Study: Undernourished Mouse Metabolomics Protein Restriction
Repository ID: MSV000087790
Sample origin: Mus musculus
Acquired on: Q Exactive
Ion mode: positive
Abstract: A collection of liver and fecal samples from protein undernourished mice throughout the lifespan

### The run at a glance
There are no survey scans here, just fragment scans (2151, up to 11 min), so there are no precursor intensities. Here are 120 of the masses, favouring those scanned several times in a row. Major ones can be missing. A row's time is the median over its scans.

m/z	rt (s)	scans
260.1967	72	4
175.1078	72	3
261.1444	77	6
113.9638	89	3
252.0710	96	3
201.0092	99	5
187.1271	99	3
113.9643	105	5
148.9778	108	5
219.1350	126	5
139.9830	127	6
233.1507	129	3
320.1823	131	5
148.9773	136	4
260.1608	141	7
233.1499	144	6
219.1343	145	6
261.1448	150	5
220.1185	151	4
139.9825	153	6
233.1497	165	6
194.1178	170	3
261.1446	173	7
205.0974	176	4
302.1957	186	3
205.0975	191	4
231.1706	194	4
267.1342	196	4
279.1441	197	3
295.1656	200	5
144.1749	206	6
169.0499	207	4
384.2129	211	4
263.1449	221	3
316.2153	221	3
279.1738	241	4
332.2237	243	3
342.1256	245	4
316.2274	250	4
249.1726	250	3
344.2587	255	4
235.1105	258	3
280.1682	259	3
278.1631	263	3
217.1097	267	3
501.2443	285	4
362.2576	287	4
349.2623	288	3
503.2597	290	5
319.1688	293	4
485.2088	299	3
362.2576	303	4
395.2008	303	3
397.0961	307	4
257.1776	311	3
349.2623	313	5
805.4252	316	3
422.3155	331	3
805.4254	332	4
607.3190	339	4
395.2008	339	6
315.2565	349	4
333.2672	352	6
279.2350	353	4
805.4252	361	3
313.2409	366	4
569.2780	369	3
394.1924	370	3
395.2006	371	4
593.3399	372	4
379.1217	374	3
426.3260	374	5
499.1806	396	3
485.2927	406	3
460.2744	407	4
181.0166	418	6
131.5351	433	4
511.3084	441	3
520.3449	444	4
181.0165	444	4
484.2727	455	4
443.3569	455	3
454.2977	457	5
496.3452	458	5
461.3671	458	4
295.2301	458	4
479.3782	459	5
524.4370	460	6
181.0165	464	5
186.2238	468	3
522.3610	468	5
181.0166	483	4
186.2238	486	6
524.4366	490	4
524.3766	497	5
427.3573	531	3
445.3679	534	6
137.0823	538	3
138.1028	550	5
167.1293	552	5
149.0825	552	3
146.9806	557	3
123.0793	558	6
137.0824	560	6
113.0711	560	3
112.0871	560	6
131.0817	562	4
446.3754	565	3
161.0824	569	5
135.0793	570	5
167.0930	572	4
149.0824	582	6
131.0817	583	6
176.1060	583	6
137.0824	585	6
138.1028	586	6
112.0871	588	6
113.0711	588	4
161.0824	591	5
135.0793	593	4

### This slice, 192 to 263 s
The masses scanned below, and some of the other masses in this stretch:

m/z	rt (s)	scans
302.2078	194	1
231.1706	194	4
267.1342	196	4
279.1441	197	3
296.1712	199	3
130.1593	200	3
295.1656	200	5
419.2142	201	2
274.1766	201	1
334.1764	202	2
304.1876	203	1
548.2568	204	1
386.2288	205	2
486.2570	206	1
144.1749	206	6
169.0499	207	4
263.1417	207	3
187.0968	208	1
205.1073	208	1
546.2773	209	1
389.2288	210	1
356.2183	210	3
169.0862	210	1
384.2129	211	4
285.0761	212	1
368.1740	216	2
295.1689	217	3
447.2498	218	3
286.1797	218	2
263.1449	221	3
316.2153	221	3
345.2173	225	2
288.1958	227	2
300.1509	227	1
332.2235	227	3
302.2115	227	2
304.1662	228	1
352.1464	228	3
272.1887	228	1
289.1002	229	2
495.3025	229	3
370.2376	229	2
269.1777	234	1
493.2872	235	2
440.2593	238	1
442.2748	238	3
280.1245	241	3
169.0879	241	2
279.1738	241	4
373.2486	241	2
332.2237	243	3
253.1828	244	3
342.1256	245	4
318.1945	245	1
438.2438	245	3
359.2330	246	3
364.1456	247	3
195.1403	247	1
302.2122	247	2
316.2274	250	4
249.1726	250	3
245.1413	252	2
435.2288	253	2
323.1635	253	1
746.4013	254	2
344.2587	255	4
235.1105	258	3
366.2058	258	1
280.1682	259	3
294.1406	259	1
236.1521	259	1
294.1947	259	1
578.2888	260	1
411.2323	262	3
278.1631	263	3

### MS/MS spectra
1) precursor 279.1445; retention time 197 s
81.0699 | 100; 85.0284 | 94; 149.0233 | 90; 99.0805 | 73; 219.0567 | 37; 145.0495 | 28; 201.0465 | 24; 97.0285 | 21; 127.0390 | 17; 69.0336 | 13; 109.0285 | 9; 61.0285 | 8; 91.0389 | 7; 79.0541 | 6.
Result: Likely formula C12H22O7 ([M+H]+, ion C12H23O7+). Estimated probability 0.99.
Structure candidates for C12H22O7 [M+H]+, most likely first: 14% OCC1OC(OC2CCC(O)CC2)C(O)C(O)C1O; 9% OCC1OC(OC2CCCCC2O)C(O)C(O)C1O (in silico); 77% not listed
Peak formulas, by exact mass: 149.0233 C8H5O3+; 145.0495 C6H9O4+; 127.0390 C6H7O3+; 109.0285 C6H5O2+; 99.0805 C6H11O+; 97.0285 C5H5O2+; 91.0389 C3H7O3+; 85.0284 C4H5O2+; 81.0699 C6H9+; 79.0541 C6H7+; 69.0336 C4H5O+; 61.0285 C2H5O2+

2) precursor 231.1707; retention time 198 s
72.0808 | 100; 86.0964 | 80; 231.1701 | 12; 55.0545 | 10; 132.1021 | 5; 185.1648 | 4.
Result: [M+H]+, C11H22N2O3, CCC(C)C(NC(=O)C(N)C(C)C)C(=O)O, ValylIsoleucine [level 2] A positional isomer or stereoisomer could give the same spectrum. Compound class: Organic acids and derivatives > Carboxylic acids and derivatives.
Peak formulas, by exact mass: 231.1701 C11H23N2O3+ (precursor); 185.1648 C10H21N2O+ (loss of CH2O2); 132.1021 C6H14NO2+ (loss of C5H9NO); 86.0964 C5H12N+; 72.0808 C4H10N+; 55.0545 C4H7+

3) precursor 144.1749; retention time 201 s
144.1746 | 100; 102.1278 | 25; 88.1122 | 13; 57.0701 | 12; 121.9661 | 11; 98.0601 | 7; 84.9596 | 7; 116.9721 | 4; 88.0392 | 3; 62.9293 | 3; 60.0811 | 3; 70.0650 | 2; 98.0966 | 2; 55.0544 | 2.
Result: Likely formula C9H21N ([M+H]+, ion C9H22N+). Estimated probability 0.97. Class: Organonitrogen compounds.
Structure candidates for C9H21N [M+H]+, most likely first: 47% Tripropylamine, CCCN(CCC)CCC; 5% N-butyl-N-methylbutan-1-amine, CCCCN(C)CCCC; 48% not listed
Peak formulas, by exact mass: 144.1746 C9H22N+ (precursor); 102.1278 C6H16N+ (loss of C3H6); 88.1122 C5H14N+ (loss of C4H8); 60.0811 C3H10N+ (loss of C6H12); 57.0701 C4H9+ (loss of C5H13N); 55.0544 C4H7+

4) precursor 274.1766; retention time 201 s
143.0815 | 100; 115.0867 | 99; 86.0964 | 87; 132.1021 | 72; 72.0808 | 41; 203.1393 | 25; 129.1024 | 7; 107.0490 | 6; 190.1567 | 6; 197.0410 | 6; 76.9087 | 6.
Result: Likely formula C12H23N3O4 ([M+H]+, ion C12H24N3O4+). Estimated probability 1.00.
Structure candidates for C12H23N3O4 [M+H]+, most likely first: 19% Ala-Ala-Leu, CC(C)CC(NC(=O)C(C)NC(=O)C(C)N)C(=O)O; 14% Ala-Ala-Ile, CCC(C)C(NC(=O)C(C)NC(=O)C(C)N)C(=O)O; 67% not listed
Peak formulas, by exact mass: 203.1393 C9H19N2O3+ (loss of C3H5NO); 143.0815 C6H11N2O2+; 132.1021 C6H14NO2+; 129.1024 C6H13N2O+; 115.0867 C5H11N2O+; 107.0490 C7H7O+; 86.0964 C5H12N+; 72.0808 C4H10N+

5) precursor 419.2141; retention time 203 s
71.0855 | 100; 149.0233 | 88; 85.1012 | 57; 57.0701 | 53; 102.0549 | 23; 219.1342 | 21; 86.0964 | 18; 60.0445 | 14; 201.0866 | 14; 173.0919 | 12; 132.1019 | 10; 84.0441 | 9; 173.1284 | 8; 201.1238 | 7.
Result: Likely formula C17H30N4O8 ([M+H]+, ion C17H31N4O8+). Estimated probability 0.97. Class: Polypeptides.
Structure candidates for C17H30N4O8 [M+H]+, most likely first: 9% CCC(C)C(NC(=O)C(CO)NC(=O)C(CCC(=O)O)NC(=O)C(C)N)C(=O)O (in silico); 4% CC(C)CC(NC(=O)C(CO)NC(=O)C(CCC(=O)O)NC(=O)C(C)N)C(=O)O (in silico); 87% not listed
Peak formulas, by exact mass: 219.1342 C9H19N2O4+; 201.1238 C9H17N2O3+; 201.0866 C8H13N2O4+; 173.1284 C8H17N2O2+; 173.0919 C7H13N2O3+; 149.0233 C8H5O3+; 132.1019 C6H14NO2+; 102.0549 C4H8NO2+; 86.0964 C5H12N+; 85.1012 C6H13+; 84.0441 C4H6NO+; 71.0855 C5H11+; 60.0445 C2H6NO+; 57.0701 C4H9+

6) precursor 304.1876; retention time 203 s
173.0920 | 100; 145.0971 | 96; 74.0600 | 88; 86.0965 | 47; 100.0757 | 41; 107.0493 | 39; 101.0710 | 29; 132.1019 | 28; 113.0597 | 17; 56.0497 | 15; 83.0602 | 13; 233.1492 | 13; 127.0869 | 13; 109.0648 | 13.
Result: Likely formula C13H25N3O5 ([M+H]+, ion C13H26N3O5+). Estimated probability 0.94.
Peak formulas, by exact mass: 233.1492 C10H21N2O4+ (loss of C3H5NO); 173.0920 C7H13N2O3+; 145.0971 C6H13N2O2+; 132.1019 C6H14NO2+; 127.0869 C6H11N2O+; 113.0597 C6H9O2+; 109.0648 C7H9O+; 107.0493 C7H7O+; 101.0710 C4H9N2O+; 100.0757 C5H10NO+; 86.0965 C5H12N+; 83.0602 C4H7N2+; 74.0600 C3H8NO+; 56.0497 C3H6N+

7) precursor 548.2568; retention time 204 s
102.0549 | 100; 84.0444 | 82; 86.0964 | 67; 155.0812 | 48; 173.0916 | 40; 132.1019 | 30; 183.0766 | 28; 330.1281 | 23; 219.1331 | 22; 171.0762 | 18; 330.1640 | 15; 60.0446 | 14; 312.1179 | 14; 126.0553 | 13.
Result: Likely formula C22H37N5O11 ([M+H]+, ion C22H38N5O11+). Estimated probability 0.98. Class: Polypeptides.
Structure candidates for C22H37N5O11 [M+H]+, most likely first: 15% CC(C)CC(NC(=O)C(CO)NC(=O)C(CCC(=O)O)NC(=O)C(C)NC(=O)C(N)CCC(=O)O)C(=O)O (in silico); 85% not listed
Peak formulas, by exact mass: 330.1281 C13H20N3O7+; 312.1179 C13H18N3O6+; 219.1331 C9H19N2O4+; 183.0766 C8H11N2O3+; 173.0916 C7H13N2O3+; 171.0762 C7H11N2O3+; 155.0812 C7H11N2O2+; 132.1019 C6H14NO2+; 126.0553 C6H8NO2+; 102.0549 C4H8NO2+; 86.0964 C5H12N+; 84.0444 C4H6NO+; 60.0446 C2H6NO+

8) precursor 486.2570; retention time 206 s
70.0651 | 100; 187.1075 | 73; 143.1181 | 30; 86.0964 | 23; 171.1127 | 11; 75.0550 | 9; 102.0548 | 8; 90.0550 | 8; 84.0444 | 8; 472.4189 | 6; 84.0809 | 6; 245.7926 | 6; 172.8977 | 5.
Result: Likely formula C21H35N5O8 ([M+H]+, ion C21H36N5O8+). Estimated probability 0.97.
Peak formulas, by exact mass: 187.1075 C8H15N2O3+; 171.1127 C8H15N2O2+; 143.1181 C7H15N2O+; 102.0548 C4H8NO2+; 90.0550 C3H8NO2+; 86.0964 C5H12N+; 84.0809 C5H10N+; 84.0444 C4H6NO+; 75.0550 C2H7N2O+; 70.0651 C4H8N+

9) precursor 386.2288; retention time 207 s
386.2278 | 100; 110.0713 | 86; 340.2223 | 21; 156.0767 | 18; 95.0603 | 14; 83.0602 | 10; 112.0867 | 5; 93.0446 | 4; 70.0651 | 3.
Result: Level 3: related to the [M+H]+ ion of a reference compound, CCCCCC(C)NC(Cc1cnc[nH]1)C(=O)O, with +C5H8O4 (+132.0423 Da). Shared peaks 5, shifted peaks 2. Likely C18H31N3O6, observed as [M+H]+. Treat the relationship as a lead only.
Peak formulas, by exact mass: 386.2278 C18H32N3O6+ (precursor); 340.2223 C17H30N3O4+ (loss of CH2O2); 156.0767 C6H10N3O2+; 112.0867 C5H10N3+; 110.0713 C5H8N3+; 95.0603 C5H7N2+; 93.0446 C5H5N2+; 83.0602 C4H7N2+

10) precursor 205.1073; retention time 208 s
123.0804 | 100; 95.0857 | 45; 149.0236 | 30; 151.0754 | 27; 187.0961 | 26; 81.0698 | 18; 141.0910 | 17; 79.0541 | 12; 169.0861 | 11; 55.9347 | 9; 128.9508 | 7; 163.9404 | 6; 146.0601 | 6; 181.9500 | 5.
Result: Likely formula C9H16O5 ([M+H]+, ion C9H17O5+). Estimated probability 1.00.
Structure candidates for C9H16O5 [M+H]+, most likely first: 15% 4-hydroxynonanedioic acid, O=C(O)CCCCC(O)CCC(=O)O; 8% 3-hydroxynonanedioic acid, O=C(O)CCCCCC(O)CC(=O)O (in silico); 7% 2-hydroxynonanedioic acid, O=C(O)CCCCCCC(O)C(=O)O; 70% not listed
Peak formulas, by exact mass: 187.0961 C9H15O4+ (loss of H2O); 169.0861 C9H13O3+ (loss of 2 H2O); 151.0754 C9H11O2+ (loss of 3 H2O); 141.0910 C8H13O2+ (loss of CH2O2 + H2O); 123.0804 C8H11O+; 95.0857 C7H11+; 81.0698 C6H9+; 79.0541 C6H7+

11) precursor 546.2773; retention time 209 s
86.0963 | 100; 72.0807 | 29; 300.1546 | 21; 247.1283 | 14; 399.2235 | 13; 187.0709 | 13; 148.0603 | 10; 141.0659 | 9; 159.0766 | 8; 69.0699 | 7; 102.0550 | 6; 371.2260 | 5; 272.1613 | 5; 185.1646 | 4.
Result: Likely formula C23H39N5O10 ([M+H]+, ion C23H40N5O10+). Estimated probability 0.96. Class: Carboxylic acids and derivatives.
Structure candidates for C23H39N5O10 [M+H]+, most likely first: 13% CCC(C)C(NC(=O)C(CCC(=O)O)NC(=O)CN)C(=O)NC(C(=O)NC(CCC(=O)O)C(=O)O)C(C)C (in silico); 87% not listed
Peak formulas, by exact mass: 300.1546 C13H22N3O5+; 272.1613 C12H22N3O4+; 247.1283 C10H19N2O5+; 187.0709 C7H11N2O4+; 185.1646 C10H21N2O+; 159.0766 C6H11N2O3+; 148.0603 C5H10NO4+; 141.0659 C6H9N2O2+; 102.0550 C4H8NO2+; 86.0963 C5H12N+; 72.0807 C4H10N+; 69.0699 C5H9+

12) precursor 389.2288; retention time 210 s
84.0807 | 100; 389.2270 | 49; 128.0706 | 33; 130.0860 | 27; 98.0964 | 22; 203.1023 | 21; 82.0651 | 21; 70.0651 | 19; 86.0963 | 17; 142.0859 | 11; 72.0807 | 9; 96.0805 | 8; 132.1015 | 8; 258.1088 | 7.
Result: Likely formula C18H32N2O7 ([M+H]+, ion C18H33N2O7+). Estimated probability 0.92. Class: Carboxylic acids and derivatives.
Peak formulas, by exact mass: 389.2270 C18H33N2O7+ (precursor); 203.1023 C8H15N2O4+; 142.0859 C7H12NO2+; 132.1015 C6H14NO2+; 130.0860 C6H12NO2+; 128.0706 C6H10NO2+; 98.0964 C6H12N+; 96.0805 C6H10N+; 86.0963 C5H12N+; 84.0807 C5H10N+; 82.0651 C5H8N+; 72.0807 C4H10N+; 70.0651 C4H8N+

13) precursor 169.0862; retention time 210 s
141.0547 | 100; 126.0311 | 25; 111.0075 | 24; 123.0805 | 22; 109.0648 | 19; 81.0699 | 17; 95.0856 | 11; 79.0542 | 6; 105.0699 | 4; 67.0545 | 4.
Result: The ion is C9H13O3+. Possibly formed in the source. Estimated probability 1.00.
Peak formulas, by exact mass: 141.0547 C7H9O3+ (loss of C2H4); 126.0311 C6H6O3+•; 123.0805 C8H11O+ (loss of CH2O2); 111.0075 C5H3O3+ (loss of C4H10); 109.0648 C7H9O+ (loss of C2H4O2); 95.0856 C7H11+ (loss of C2H2O3); 81.0699 C6H9+ (loss of C3H4O3); 79.0542 C6H7+ (loss of C3H6O3)

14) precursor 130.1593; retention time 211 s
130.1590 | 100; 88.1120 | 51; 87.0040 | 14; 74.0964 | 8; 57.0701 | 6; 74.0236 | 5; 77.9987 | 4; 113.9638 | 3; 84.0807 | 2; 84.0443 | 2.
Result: The ion is C8H20N+. Estimated probability 1.00. Class: Organonitrogen compounds.
Peak formulas, by exact mass: 130.1590 C8H20N+ (precursor); 88.1120 C5H14N+ (loss of C3H6); 74.0964 C4H12N+ (loss of C4H8); 57.0701 C4H9+ (loss of C4H11N)

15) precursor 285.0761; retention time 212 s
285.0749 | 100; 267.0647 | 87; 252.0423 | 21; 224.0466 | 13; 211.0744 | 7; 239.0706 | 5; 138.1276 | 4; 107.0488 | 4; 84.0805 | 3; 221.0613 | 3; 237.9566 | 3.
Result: Likely formula C16H12O5 ([M+H]+, ion C16H13O5+). Estimated probability 0.89.
Peak formulas, by exact mass: 285.0749 C16H13O5+ (precursor); 267.0647 C16H11O4+ (loss of H2O); 252.0423 C15H8O4+•; 239.0706 C15H11O3+ (loss of CH2O2); 224.0466 C14H8O3+•; 211.0744 C14H11O2+ (loss of C2H2O3); 107.0488 C7H7O+

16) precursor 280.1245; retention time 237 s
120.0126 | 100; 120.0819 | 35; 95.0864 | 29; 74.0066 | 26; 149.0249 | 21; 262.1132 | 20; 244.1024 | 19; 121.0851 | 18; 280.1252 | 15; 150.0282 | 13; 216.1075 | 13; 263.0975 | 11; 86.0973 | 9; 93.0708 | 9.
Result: Neutral losses: NH3 to 263.0975, H2O to 262.1132, 2 H2O to 244.1024, CH2O2 + H2O to 216.1075. Low-mass fragments fit 121.0851 C5H13O3+.

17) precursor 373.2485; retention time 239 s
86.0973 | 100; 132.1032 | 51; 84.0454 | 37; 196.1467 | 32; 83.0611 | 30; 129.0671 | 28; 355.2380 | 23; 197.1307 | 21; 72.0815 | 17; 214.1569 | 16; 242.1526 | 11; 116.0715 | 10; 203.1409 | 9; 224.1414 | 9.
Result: Tentative composition C22H33N2O3+. Estimated probability 0.63.
Peak formulas, by exact mass: 355.2380 C22H31N2O2+ (loss of H2O); 242.1526 C16H20NO+; 116.0715 C5H10NO2+; 86.0973 C5H12N+; 84.0454 C4H6NO+; 83.0611 C4H7N2+; 72.0815 C4H10N+

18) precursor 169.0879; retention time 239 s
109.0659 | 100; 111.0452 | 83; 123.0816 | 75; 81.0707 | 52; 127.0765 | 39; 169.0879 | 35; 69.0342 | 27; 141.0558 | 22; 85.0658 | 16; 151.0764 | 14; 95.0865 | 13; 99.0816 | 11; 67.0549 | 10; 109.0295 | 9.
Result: Neutral losses: C2H4 to 141.0558, C2H2O to 127.0765, CH2O2 to 123.0816, C2H4O2 to 109.0659. Low-mass fragments fit 151.0764 C9H11O2+, 127.0765 C7H11O2+, 123.0816 C8H11O+, 111.0452 C6H7O2+, 109.0659 C7H9O+, 109.0295 C6H5O2+, 99.0816 C6H11O+, 95.0865 C7H11+, 85.0658 C5H9O+, 81.0707 C6H9+, 69.0342 C4H5O+, 67.0549 C5H7+.

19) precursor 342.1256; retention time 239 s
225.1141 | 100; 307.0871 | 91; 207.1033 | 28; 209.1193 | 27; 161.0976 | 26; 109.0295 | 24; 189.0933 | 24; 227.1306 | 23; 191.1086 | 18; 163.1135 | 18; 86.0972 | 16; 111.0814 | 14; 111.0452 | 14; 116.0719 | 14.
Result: Neutral losses: H2O + NH3 to 307.0871. Low-mass fragments fit 111.0814 C7H11O+, 109.0295 C6H5O2+, 86.0972 C5H12N+. Often a marker: 86.0972 (leucine or isoleucine immonium); isomers are possible.

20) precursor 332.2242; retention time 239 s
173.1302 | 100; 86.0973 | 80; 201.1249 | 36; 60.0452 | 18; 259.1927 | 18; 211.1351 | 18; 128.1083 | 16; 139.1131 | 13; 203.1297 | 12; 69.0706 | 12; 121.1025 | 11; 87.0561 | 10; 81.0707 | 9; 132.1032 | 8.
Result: Low-mass fragments fit 87.0561 C3H7N2O+, 86.0973 C5H12N+, 81.0707 C6H9+, 69.0706 C5H9+, 60.0452 C2H6NO+. Often a marker: 86.0973 (leucine or isoleucine immonium); isomers are possible.

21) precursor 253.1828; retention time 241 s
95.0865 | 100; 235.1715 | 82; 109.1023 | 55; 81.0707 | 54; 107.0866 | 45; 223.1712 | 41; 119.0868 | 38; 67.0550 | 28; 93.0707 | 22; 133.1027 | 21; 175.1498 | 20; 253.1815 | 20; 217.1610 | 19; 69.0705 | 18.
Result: Neutral losses: H2O to 235.1715, CH2O to 223.1712, 2 H2O to 217.1610. Low-mass fragments fit 107.0866 C8H11+, 95.0865 C7H11+.

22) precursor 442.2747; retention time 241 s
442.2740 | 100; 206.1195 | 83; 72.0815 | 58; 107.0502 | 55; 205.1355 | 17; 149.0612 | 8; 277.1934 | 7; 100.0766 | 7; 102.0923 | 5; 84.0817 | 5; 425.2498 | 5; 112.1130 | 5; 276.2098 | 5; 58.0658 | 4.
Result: Low-mass fragments fit 112.1130 C7H14N+, 107.0502 C7H7O+, 102.0923 C5H12NO+, 100.0766 C5H10NO+, 84.0817 C5H10N+, 72.0815 C4H10N+.

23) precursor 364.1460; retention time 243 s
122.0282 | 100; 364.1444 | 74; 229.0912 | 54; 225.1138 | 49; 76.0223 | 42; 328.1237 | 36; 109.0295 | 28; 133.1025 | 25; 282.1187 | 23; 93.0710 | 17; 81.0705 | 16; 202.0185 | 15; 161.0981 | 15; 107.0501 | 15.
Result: Neutral losses: 2 H2O to 328.1237. Low-mass fragments fit 109.0295 C6H5O2+, 107.0501 C7H7O+, 81.0705 C6H9+.

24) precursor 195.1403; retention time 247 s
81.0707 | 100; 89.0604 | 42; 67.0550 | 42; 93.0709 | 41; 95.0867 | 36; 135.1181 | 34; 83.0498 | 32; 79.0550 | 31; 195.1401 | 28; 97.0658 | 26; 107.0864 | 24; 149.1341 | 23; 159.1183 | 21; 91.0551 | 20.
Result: The ion is C12H19O2+. Estimated probability 0.92.
Peak formulas, by exact mass: 195.1401 C12H19O2+ (precursor); 107.0864 C8H11+ (loss of C4H8O2); 97.0658 C6H9O+ (loss of C6H10O); 93.0709 C7H9+; 91.0551 C7H7+; 83.0498 C5H7O+; 81.0707 C6H9+; 79.0550 C6H7+; 67.0550 C5H7+

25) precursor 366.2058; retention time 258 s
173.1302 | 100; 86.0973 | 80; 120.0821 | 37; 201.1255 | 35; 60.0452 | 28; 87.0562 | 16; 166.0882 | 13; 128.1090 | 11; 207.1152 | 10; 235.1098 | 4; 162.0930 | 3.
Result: Low-mass fragments fit 87.0562 C3H7N2O+, 86.0973 C5H12N+, 60.0452 C2H6NO+. Often a marker: 86.0973 (leucine or isoleucine immonium); isomers are possible.

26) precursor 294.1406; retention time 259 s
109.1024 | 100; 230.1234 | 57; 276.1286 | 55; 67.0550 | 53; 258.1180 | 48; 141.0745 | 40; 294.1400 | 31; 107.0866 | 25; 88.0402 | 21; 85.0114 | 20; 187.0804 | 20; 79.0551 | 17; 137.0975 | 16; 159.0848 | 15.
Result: Neutral losses: H2O to 276.1286, 2 H2O to 258.1180, CH2O2 + H2O to 230.1234. Low-mass fragments fit 88.0402 C3H6NO2+, 79.0551 C6H7+, 67.0550 C5H7+.

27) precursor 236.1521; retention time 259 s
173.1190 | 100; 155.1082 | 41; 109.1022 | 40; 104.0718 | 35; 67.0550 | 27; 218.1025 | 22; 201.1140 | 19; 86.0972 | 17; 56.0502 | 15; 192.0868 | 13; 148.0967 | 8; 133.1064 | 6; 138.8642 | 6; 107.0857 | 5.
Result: Neutral losses: H2O + NH3 to 201.1140. Low-mass fragments fit 86.0972 C5H12N+, 56.0502 C3H6N+. Often a marker: 86.0972 (leucine or isoleucine immonium); isomers are possible.

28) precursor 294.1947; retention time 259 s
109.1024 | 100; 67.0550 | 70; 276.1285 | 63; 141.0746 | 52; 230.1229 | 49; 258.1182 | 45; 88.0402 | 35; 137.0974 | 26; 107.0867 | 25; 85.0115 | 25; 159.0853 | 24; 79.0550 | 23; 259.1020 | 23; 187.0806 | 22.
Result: Low-mass fragments fit 88.0402 C3H6NO2+, 79.0550 C6H7+, 67.0550 C5H7+.

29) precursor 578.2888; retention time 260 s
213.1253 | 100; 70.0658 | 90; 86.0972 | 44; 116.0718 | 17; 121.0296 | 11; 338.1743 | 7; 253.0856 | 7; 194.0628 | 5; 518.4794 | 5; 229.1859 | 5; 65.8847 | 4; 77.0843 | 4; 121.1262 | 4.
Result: Low-mass fragments fit 86.0972 C5H12N+, 70.0658 C4H8N+. Often a marker: 86.0972 (leucine or isoleucine immonium), 70.0658 (proline immonium); isomers are possible.

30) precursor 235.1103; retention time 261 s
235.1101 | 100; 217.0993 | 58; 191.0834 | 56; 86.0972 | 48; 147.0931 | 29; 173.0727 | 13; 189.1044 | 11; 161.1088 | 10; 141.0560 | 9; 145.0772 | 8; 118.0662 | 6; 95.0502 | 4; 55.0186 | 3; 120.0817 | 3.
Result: Neutral losses: H2O to 217.0993, CH2O2 to 189.1044, C2H2O3 to 161.1088. Low-mass fragments fit 118.0662 C8H8N+, 95.0502 C6H7O+, 86.0972 C5H12N+, 55.0186 C3H3O+. Often a marker: 86.0972 (leucine or isoleucine immonium); isomers are possible.

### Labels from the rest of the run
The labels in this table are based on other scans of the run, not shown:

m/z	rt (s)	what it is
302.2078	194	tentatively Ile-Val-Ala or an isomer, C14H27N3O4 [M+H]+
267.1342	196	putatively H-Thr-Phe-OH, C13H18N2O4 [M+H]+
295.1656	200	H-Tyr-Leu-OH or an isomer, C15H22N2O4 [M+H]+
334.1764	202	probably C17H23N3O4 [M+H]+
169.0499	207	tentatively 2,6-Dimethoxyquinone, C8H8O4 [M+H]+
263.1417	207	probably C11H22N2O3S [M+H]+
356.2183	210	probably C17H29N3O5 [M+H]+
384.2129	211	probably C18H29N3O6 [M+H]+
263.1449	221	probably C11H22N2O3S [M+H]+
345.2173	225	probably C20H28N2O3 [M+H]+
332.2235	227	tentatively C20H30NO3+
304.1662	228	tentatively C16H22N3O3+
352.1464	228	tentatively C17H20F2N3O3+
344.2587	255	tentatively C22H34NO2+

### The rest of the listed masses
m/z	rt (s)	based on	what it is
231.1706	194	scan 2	putatively ValylIsoleucine or an isomer, C11H22N2O3 [M+H]+
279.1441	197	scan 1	probably C12H22O7 [M+H]+
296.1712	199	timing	probably [M+NH4]+ of the molecule that gives 279.1441 (C12H22O7)
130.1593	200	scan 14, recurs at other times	C8H20N+ (perhaps background, or a peak's tail)
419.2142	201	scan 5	probably C17H30N4O8 [M+H]+
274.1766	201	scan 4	probably C12H23N3O4 [M+H]+
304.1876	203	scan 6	probably C13H25N3O5 [M+H]+
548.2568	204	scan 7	probably C22H37N5O11 [M+H]+
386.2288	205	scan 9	probably C18H31N3O6 [M+H]+
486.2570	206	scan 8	probably C21H35N5O8 [M+H]+
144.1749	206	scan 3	probably C9H21N [M+H]+
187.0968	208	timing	probably [M+H-H2O]+ of the molecule that gives 205.1073 (C9H16O5)
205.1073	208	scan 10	probably C9H16O5 [M+H]+
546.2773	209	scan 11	probably C23H39N5O10 [M+H]+
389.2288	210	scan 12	probably C18H32N2O7 [M+H]+
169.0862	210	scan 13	C9H13O3+
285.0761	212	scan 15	probably C16H12O5 [M+H]+
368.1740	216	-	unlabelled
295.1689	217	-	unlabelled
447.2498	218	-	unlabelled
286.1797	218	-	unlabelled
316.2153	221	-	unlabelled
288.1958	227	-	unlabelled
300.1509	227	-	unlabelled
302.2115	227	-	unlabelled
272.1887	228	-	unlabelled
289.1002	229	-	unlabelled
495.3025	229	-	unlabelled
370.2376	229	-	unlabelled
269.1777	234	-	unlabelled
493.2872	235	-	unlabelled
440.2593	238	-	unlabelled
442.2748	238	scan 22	unlabelled
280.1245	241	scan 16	unlabelled
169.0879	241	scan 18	unlabelled
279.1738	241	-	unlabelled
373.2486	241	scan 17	tentatively C22H33N2O3+
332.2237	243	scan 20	unlabelled
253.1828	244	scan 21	unlabelled
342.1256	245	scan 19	unlabelled
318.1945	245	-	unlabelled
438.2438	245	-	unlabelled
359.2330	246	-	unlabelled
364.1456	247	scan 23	unlabelled
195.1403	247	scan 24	C12H19O2+
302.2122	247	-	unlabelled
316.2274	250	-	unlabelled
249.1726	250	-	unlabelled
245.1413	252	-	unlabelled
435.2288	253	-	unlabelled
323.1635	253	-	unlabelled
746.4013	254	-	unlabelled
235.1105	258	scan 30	unlabelled
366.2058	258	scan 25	unlabelled
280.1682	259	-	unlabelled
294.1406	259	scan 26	unlabelled
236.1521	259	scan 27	unlabelled
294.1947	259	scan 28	unlabelled
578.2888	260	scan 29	unlabelled
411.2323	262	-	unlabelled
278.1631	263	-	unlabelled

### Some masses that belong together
- At 197 s, 2 masses probably come from one molecule, C12H22O7: 279.1441 [M+H]+ and 296.1712 [M+NH4]+.
- At 208 s, 2 masses probably come from one molecule, C9H16O5: 205.1073 [M+H]+ and 187.0968 [M+H-H2O]+.